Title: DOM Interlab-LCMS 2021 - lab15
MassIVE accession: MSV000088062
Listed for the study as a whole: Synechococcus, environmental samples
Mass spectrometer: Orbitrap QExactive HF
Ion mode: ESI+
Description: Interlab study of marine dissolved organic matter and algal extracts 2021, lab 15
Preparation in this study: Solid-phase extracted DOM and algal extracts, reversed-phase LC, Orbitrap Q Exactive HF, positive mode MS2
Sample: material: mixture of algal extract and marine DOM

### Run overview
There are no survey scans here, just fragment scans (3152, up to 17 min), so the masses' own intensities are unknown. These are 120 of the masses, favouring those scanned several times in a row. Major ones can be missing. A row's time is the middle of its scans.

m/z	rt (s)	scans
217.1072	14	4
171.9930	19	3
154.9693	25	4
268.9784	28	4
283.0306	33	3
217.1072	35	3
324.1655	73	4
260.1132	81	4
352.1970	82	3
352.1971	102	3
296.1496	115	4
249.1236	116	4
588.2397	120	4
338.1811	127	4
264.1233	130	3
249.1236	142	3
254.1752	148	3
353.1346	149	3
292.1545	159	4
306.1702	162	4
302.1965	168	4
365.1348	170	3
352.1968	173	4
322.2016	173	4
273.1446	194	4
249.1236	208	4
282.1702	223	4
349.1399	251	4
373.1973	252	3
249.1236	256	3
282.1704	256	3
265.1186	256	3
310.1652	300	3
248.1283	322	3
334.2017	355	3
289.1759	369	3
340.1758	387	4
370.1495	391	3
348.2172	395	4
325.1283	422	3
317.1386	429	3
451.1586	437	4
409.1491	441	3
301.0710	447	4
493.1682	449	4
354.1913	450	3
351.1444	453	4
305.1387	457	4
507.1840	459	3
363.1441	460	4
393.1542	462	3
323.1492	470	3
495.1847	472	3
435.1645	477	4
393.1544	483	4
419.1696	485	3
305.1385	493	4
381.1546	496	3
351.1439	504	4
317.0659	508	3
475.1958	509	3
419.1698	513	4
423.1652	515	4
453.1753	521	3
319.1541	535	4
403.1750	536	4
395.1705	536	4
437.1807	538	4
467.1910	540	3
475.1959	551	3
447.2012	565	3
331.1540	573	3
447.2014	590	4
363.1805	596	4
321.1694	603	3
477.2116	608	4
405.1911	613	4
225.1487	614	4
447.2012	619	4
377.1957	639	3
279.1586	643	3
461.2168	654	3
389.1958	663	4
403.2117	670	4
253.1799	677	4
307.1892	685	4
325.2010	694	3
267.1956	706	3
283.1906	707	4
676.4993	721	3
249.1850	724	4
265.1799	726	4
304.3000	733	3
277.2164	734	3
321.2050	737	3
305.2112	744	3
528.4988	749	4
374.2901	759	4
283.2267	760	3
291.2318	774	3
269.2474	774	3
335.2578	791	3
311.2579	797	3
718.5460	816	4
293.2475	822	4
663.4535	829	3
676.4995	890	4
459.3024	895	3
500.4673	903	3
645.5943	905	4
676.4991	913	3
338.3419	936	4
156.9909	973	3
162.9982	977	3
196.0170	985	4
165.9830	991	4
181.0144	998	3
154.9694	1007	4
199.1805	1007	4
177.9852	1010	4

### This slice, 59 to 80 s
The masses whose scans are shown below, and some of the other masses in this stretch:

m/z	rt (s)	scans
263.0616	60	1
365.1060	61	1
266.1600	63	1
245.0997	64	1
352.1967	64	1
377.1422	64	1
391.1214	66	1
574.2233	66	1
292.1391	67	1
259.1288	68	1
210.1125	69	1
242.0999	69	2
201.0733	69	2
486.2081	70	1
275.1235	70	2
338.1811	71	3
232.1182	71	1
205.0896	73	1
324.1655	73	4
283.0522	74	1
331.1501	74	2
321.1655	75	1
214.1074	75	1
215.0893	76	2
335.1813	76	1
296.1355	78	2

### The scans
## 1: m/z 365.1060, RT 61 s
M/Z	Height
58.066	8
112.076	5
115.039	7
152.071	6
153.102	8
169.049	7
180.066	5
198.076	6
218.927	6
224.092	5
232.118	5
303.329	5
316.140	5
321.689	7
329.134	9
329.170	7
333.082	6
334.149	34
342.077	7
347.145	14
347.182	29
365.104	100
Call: Mass differences fit CH4O to 333.082. Low-mass fragments fit 153.102 C8H13N2O+, 152.071 C8H10NO2+, 115.039 C5H7O3+, 112.076 C6H10NO+. No formula scored well. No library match.

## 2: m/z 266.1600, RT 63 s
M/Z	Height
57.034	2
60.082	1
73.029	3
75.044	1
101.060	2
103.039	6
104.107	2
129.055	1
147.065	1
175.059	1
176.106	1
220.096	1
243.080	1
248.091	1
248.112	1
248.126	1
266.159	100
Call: Mass differences fit C6H10O5 to 104.107. Low-mass fragments fit 104.107 C5H14NO+, 103.039 C4H7O3+, 101.060 C5H9O2+, 75.044 C3H7O2+, 73.029 C3H5O2+. Possible markers: 104.107 (choline). No formula scored well. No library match.

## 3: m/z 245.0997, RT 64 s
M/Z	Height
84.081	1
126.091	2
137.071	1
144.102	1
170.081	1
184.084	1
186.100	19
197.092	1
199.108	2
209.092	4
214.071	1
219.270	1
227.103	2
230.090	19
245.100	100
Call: Low-mass fragments fit 170.081 C8H12NO3+, 137.071 C7H9N2O+, 126.091 C7H12NO+, 84.081 C5H10N+. No formula scored well. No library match.

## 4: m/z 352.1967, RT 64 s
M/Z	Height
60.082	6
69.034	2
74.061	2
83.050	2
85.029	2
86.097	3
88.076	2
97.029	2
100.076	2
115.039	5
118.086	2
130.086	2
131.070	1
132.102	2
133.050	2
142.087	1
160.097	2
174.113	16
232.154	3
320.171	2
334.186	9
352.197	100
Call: Ion formula C15H30NO8+; adduct and structure open. (p = 1.00).
Assigned peaks:
60.082: C3H10N+
69.034: C4H5O+
74.061: C3H8NO+
83.050: C5H7O+
85.029: C4H5O2+
86.097: C5H12N+
88.076: C4H10NO+
97.029: C5H5O2+
100.076: C5H10NO+
115.039: C5H7O3+
118.086: C5H12NO2+
130.086: C6H12NO2+
131.070: C6H11O3+
132.102: C6H14NO2+
133.050: C5H9O4+
142.087: C7H12NO2+
160.097: C7H14NO3+
174.113: C8H16NO3+
232.154: C11H22NO4+
320.171: C14H26NO7+ (loss of CH4O)
334.186: C15H28NO7+ (loss of H2O)
352.197: C15H30NO8+ precursor

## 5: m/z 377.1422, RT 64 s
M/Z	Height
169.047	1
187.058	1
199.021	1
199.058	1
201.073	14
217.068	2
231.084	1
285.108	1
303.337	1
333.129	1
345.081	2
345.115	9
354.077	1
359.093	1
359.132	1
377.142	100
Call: Ion C14H26NaO10+, likely [M+Na]+ of C14H26O10; structure open. (p = 0.95). Class: Organooxygen compounds.
Assigned peaks:
169.047: C6H10NaO4+
187.058: C6H12NaO5+
199.021: C6H8NaO6+
199.058: C7H12NaO5+
201.073: C7H14NaO5+
217.068: C7H14NaO6+
231.084: C8H16NaO6+
359.132: C14H24NaO9+ (loss of H2O)
377.142: C14H26NaO10+ precursor

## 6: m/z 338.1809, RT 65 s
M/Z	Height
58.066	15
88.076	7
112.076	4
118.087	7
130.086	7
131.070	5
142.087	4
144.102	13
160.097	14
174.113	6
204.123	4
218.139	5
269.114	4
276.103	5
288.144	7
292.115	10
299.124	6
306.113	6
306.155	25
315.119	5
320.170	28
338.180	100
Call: Ion C14H28NO8+, likely [M+H]+ of C14H27NO8; structure open. (p = 0.89).
Assigned peaks:
58.066: C3H8N+
88.076: C4H10NO+
112.076: C6H10NO+
118.087: C5H12NO2+
130.086: C6H12NO2+
131.070: C6H11O3+
142.087: C7H12NO2+
144.102: C7H14NO2+
160.097: C7H14NO3+
174.113: C8H16NO3+
204.123: C9H18NO4+
218.139: C10H20NO4+
306.155: C13H24NO7+ (loss of CH4O)
338.180: C14H28NO8+ precursor

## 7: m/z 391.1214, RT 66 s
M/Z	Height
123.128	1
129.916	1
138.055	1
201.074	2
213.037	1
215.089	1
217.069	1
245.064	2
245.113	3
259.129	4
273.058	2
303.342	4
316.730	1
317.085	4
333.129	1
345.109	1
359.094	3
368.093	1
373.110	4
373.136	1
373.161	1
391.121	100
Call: Ion formula probably C14H24NaO11+.

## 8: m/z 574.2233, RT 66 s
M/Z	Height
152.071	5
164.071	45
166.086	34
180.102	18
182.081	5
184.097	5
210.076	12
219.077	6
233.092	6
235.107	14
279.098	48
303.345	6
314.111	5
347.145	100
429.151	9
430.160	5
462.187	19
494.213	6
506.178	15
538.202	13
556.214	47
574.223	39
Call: Best formula C26H29F2N7O6 as [M+H]+; not identified further.
Assigned peaks:
152.071: C8H10NO2+
164.071: C9H10NO2+
166.086: C9H12NO2+
182.081: C9H12NO3+
184.097: C9H14NO3+
210.076: C10H12NO4+
219.077: C11H11N2O3+
233.092: C12H13N2O3+
279.098: C13H15N2O5+
430.160: C23H18F2N7+
462.187: C24H22F2N7O+
506.178: C25H22F2N7O3+
538.202: C26H26F2N7O4+ (loss of 2 H2O)
556.214: C26H28F2N7O5+ (loss of H2O)
574.223: C26H30F2N7O6+ precursor

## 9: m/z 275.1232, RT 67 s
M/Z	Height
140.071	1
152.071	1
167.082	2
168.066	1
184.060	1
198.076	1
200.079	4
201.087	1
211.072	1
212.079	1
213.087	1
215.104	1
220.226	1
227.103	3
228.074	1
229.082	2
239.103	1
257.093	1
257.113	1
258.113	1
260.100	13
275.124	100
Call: Ion C11H19N2O6+, likely [M+H]+ of C11H18N2O6; structure open. (p = 0.98).
Assigned peaks:
140.071: C7H10NO2+
152.071: C8H10NO2+
167.082: C8H11N2O2+
184.060: C8H10NO4+ (loss of C3H9NO2)
198.076: C9H12NO4+ (loss of C2H7NO2)
200.079: C8H12N2O4+•
201.087: C8H13N2O4+ (loss of C3H6O2)
211.072: C9H11N2O4+
213.087: C9H13N2O4+ (loss of C2H6O2)
215.104: C9H15N2O4+ (loss of C2H4O2)
227.103: C10H15N2O4+ (loss of CH4O2)
228.074: C9H12N2O5+•
229.082: C9H13N2O5+ (loss of C2H6O)
239.103: C11H15N2O4+ (loss of 2 H2O)
257.113: C11H17N2O5+ (loss of H2O)
260.100: C10H16N2O6+•
275.124: C11H19N2O6+ precursor

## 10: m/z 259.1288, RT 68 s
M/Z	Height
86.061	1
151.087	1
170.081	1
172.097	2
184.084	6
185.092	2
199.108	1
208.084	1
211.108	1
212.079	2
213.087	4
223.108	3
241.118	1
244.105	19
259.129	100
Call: Ion formula C11H19N2O5+; adduct and structure open. (p = 1.00).
Assigned peaks:
86.061: C4H8NO+
170.081: C8H12NO3+ (loss of C3H7NO2)
172.097: C8H14NO3+ (loss of C3H5NO2)
184.084: C8H12N2O3+•
185.092: C8H13N2O3+ (loss of C3H6O2)
199.108: C9H15N2O3+ (loss of C2H4O2)
212.079: C9H12N2O4+•
213.087: C9H13N2O4+ (loss of C2H6O)
223.108: C11H15N2O3+ (loss of 2 H2O)
241.118: C11H17N2O4+ (loss of H2O)
244.105: C10H16N2O5+•
259.129: C11H19N2O5+ precursor

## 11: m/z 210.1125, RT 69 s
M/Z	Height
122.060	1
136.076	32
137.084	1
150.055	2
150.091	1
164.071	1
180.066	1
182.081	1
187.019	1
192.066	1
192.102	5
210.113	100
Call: Ion formula C11H16NO3+; adduct and structure open. (p = 1.00).
Assigned peaks:
136.076: C8H10NO+ (loss of C3H6O2)
150.055: C8H8NO2+ (loss of C3H8O)
192.102: C11H14NO2+ (loss of H2O)
210.113: C11H16NO3+ precursor

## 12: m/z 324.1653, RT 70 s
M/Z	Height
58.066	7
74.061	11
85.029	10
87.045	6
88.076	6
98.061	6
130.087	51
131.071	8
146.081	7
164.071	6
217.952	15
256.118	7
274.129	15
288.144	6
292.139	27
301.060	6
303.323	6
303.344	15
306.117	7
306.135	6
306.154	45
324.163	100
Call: Ion C13H26NO8+, likely [M+H]+ of C13H25NO8; structure open. (p = 0.94).
Assigned peaks:
58.066: C3H8N+
74.061: C3H8NO+
85.029: C4H5O2+
87.045: C4H7O2+
88.076: C4H10NO+
98.061: C5H8NO+
130.087: C6H12NO2+
131.071: C6H11O3+
146.081: C6H12NO3+
164.071: C9H10NO2+
274.129: C12H20NO6+
288.144: C13H22NO6+ (loss of 2 H2O)
292.139: C12H22NO7+ (loss of CH4O)
324.163: C13H26NO8+ precursor

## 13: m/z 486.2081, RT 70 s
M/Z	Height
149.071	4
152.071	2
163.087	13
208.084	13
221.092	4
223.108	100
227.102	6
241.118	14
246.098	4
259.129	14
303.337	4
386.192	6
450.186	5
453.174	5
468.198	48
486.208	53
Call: Ion formula probably C21H32N3O10+. (p = 0.59).
Assigned peaks:
149.071: C8H9N2O+
163.087: C9H11N2O+
208.084: C10H12N2O3+•
221.092: C11H13N2O3+
223.108: C11H15N2O3+
227.102: C10H15N2O4+
241.118: C11H17N2O4+
259.129: C11H19N2O5+
468.198: C21H30N3O9+ (loss of H2O)
486.208: C21H32N3O10+ precursor

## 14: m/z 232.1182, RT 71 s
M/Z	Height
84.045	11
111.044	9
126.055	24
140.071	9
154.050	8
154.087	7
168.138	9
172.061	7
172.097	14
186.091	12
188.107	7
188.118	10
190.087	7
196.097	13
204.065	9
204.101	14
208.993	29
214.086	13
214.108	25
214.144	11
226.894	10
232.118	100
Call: Ion formula C10H18NO5+; adduct and structure open. Another ion of the same compound would help confirm this. (p = 0.97).
Assigned peaks:
84.045: C4H6NO+
111.044: C6H7O2+
126.055: C6H8NO2+
140.071: C7H10NO2+ (loss of C3H8O3)
154.050: C7H8NO3+
154.087: C8H12NO2+ (loss of C2H6O3)
172.061: C7H10NO4+ (loss of C3H8O)
172.097: C8H14NO3+ (loss of C2H4O2)
196.097: C10H14NO3+ (loss of 2 H2O)
214.108: C10H16NO4+ (loss of H2O)
232.118: C10H18NO5+ precursor

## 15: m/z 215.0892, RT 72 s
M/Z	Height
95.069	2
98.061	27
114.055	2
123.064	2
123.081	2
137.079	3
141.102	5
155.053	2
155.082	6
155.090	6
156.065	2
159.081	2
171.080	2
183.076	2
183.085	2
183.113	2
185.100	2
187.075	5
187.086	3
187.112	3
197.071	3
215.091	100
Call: Low-mass fragments fit 155.082 C7H11N2O2+, 98.061 C5H8NO+. No formula scored well. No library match.

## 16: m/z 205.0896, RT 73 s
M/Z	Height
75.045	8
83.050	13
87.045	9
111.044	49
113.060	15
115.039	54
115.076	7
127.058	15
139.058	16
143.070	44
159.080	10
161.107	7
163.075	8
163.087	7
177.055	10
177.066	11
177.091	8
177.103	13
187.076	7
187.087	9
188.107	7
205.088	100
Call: Candidate ion formulas, none certain: C9H17O3S+ 0.87. If C9H17O3S+: assigned product ions: 143.070 C7H11O3+, 139.058 C8H11S+, 127.058 C7H11S+, 115.076 C6H11O2+, 115.039 C5H7O3+, 113.060 C6H9O2+, 111.044 C6H7O2+, 87.045 C4H7O2+, 83.050 C5H7O+, 75.045 C3H7O2+. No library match.

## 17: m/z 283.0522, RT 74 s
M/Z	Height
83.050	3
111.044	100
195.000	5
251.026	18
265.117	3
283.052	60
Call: Mass differences fit CH4O to 251.026. Candidate ion formulas, none certain: C17H12ClO2+ 0.67; C16H12O3P+ 0.09. If C17H12ClO2+: peaks explained: 251.026 C16H8ClO+, 111.044 C6H7O2+. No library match.

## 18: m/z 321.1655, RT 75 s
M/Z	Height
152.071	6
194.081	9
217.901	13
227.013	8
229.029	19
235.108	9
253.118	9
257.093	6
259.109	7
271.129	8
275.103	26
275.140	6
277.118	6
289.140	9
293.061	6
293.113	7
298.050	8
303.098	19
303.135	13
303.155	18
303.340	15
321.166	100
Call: Ion formula C13H25N2O7+; adduct and structure open. This scan alone may not settle the call.

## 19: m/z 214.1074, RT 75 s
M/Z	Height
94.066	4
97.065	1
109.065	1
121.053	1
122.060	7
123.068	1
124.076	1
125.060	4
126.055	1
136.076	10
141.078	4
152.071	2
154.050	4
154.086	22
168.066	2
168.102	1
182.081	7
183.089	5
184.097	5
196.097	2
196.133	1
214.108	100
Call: Ion formula C10H16NO4+; adduct and structure open. (p = 0.99).
Assigned peaks:
94.066: C6H8N+
97.065: C6H9O+
122.060: C7H8NO+ (loss of C3H8O3)
124.076: C7H10NO+ (loss of C3H6O3)
125.060: C7H9O2+ (loss of C3H7NO2)
126.055: C6H8NO2+ (loss of C4H8O2)
136.076: C8H10NO+ (loss of C2H6O3)
152.071: C8H10NO2+ (loss of C2H6O2)
154.050: C7H8NO3+ (loss of C3H8O)
154.086: C8H12NO2+ (loss of C2H4O2)
168.066: C8H10NO3+ (loss of C2H6O)
182.081: C9H12NO3+ (loss of CH4O)
183.089: C9H13NO3+•
184.097: C9H14NO3+ (loss of CH2O)
196.097: C10H14NO3+ (loss of H2O)
214.108: C10H16NO4+ precursor

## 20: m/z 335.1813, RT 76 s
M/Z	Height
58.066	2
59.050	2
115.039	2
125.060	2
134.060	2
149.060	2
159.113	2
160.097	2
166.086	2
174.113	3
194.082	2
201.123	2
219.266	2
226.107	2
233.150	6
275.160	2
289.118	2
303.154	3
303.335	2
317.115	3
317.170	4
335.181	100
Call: Ion formula probably C14H27N2O7+. (p = 0.53).
Assigned peaks:
58.066: C3H8N+
59.050: C3H7O+
115.039: C5H7O3+
125.060: C7H9O2+
134.060: C8H8NO+
149.060: C9H9O2+
159.113: C7H15N2O2+
160.097: C7H14NO3+
166.086: C9H12NO2+
174.113: C8H16NO3+
201.123: C9H17N2O3+
233.150: C10H21N2O4+
275.160: C12H23N2O5+ (loss of C2H4O2)
335.181: C14H27N2O7+ precursor

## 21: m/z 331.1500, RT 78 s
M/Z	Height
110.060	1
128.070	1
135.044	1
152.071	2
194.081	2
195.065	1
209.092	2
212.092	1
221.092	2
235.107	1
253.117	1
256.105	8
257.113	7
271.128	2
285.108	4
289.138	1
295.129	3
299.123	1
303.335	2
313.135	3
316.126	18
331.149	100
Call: Ion C14H23N2O7+, likely [M+H]+ of C14H22N2O7; structure open. (p = 0.93).
Assigned peaks:
110.060: C6H8NO+
128.070: C6H10NO2+
135.044: C8H7O2+
152.071: C8H10NO2+
194.081: C10H12NO3+
195.065: C10H11O4+
209.092: C10H13N2O3+
212.092: C10H14NO4+
256.105: C11H16N2O5+•
257.113: C11H17N2O5+ (loss of C3H6O2)
295.129: C14H19N2O5+ (loss of 2 H2O)
316.126: C13H20N2O7+•
331.149: C14H23N2O7+ precursor

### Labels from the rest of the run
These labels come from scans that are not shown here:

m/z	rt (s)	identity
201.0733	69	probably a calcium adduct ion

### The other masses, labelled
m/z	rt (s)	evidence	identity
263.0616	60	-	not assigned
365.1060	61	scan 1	not assigned
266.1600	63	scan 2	not assigned
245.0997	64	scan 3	not assigned
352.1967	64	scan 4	C15H30NO8+
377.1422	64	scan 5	probably C14H26O10 [M+Na]+
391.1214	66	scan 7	tentatively C14H24NaO11+
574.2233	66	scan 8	probably C26H29F2N7O6 [M+H]+
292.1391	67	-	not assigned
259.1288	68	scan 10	C11H19N2O5+
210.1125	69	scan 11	C11H16NO3+
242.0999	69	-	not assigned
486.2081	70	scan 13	tentatively C21H32N3O10+
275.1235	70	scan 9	probably C11H18N2O6 [M+H]+
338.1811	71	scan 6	probably C14H27NO8 [M+H]+
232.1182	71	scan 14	probably C10H18NO5+
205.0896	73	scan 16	not assigned
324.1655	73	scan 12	probably C13H25NO8 [M+H]+
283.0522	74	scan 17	not assigned
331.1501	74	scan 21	probably C14H22N2O7 [M+H]+
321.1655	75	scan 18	probably C13H25N2O7+
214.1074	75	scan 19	C10H16NO4+
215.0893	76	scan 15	not assigned
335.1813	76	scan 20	tentatively C14H27N2O7+
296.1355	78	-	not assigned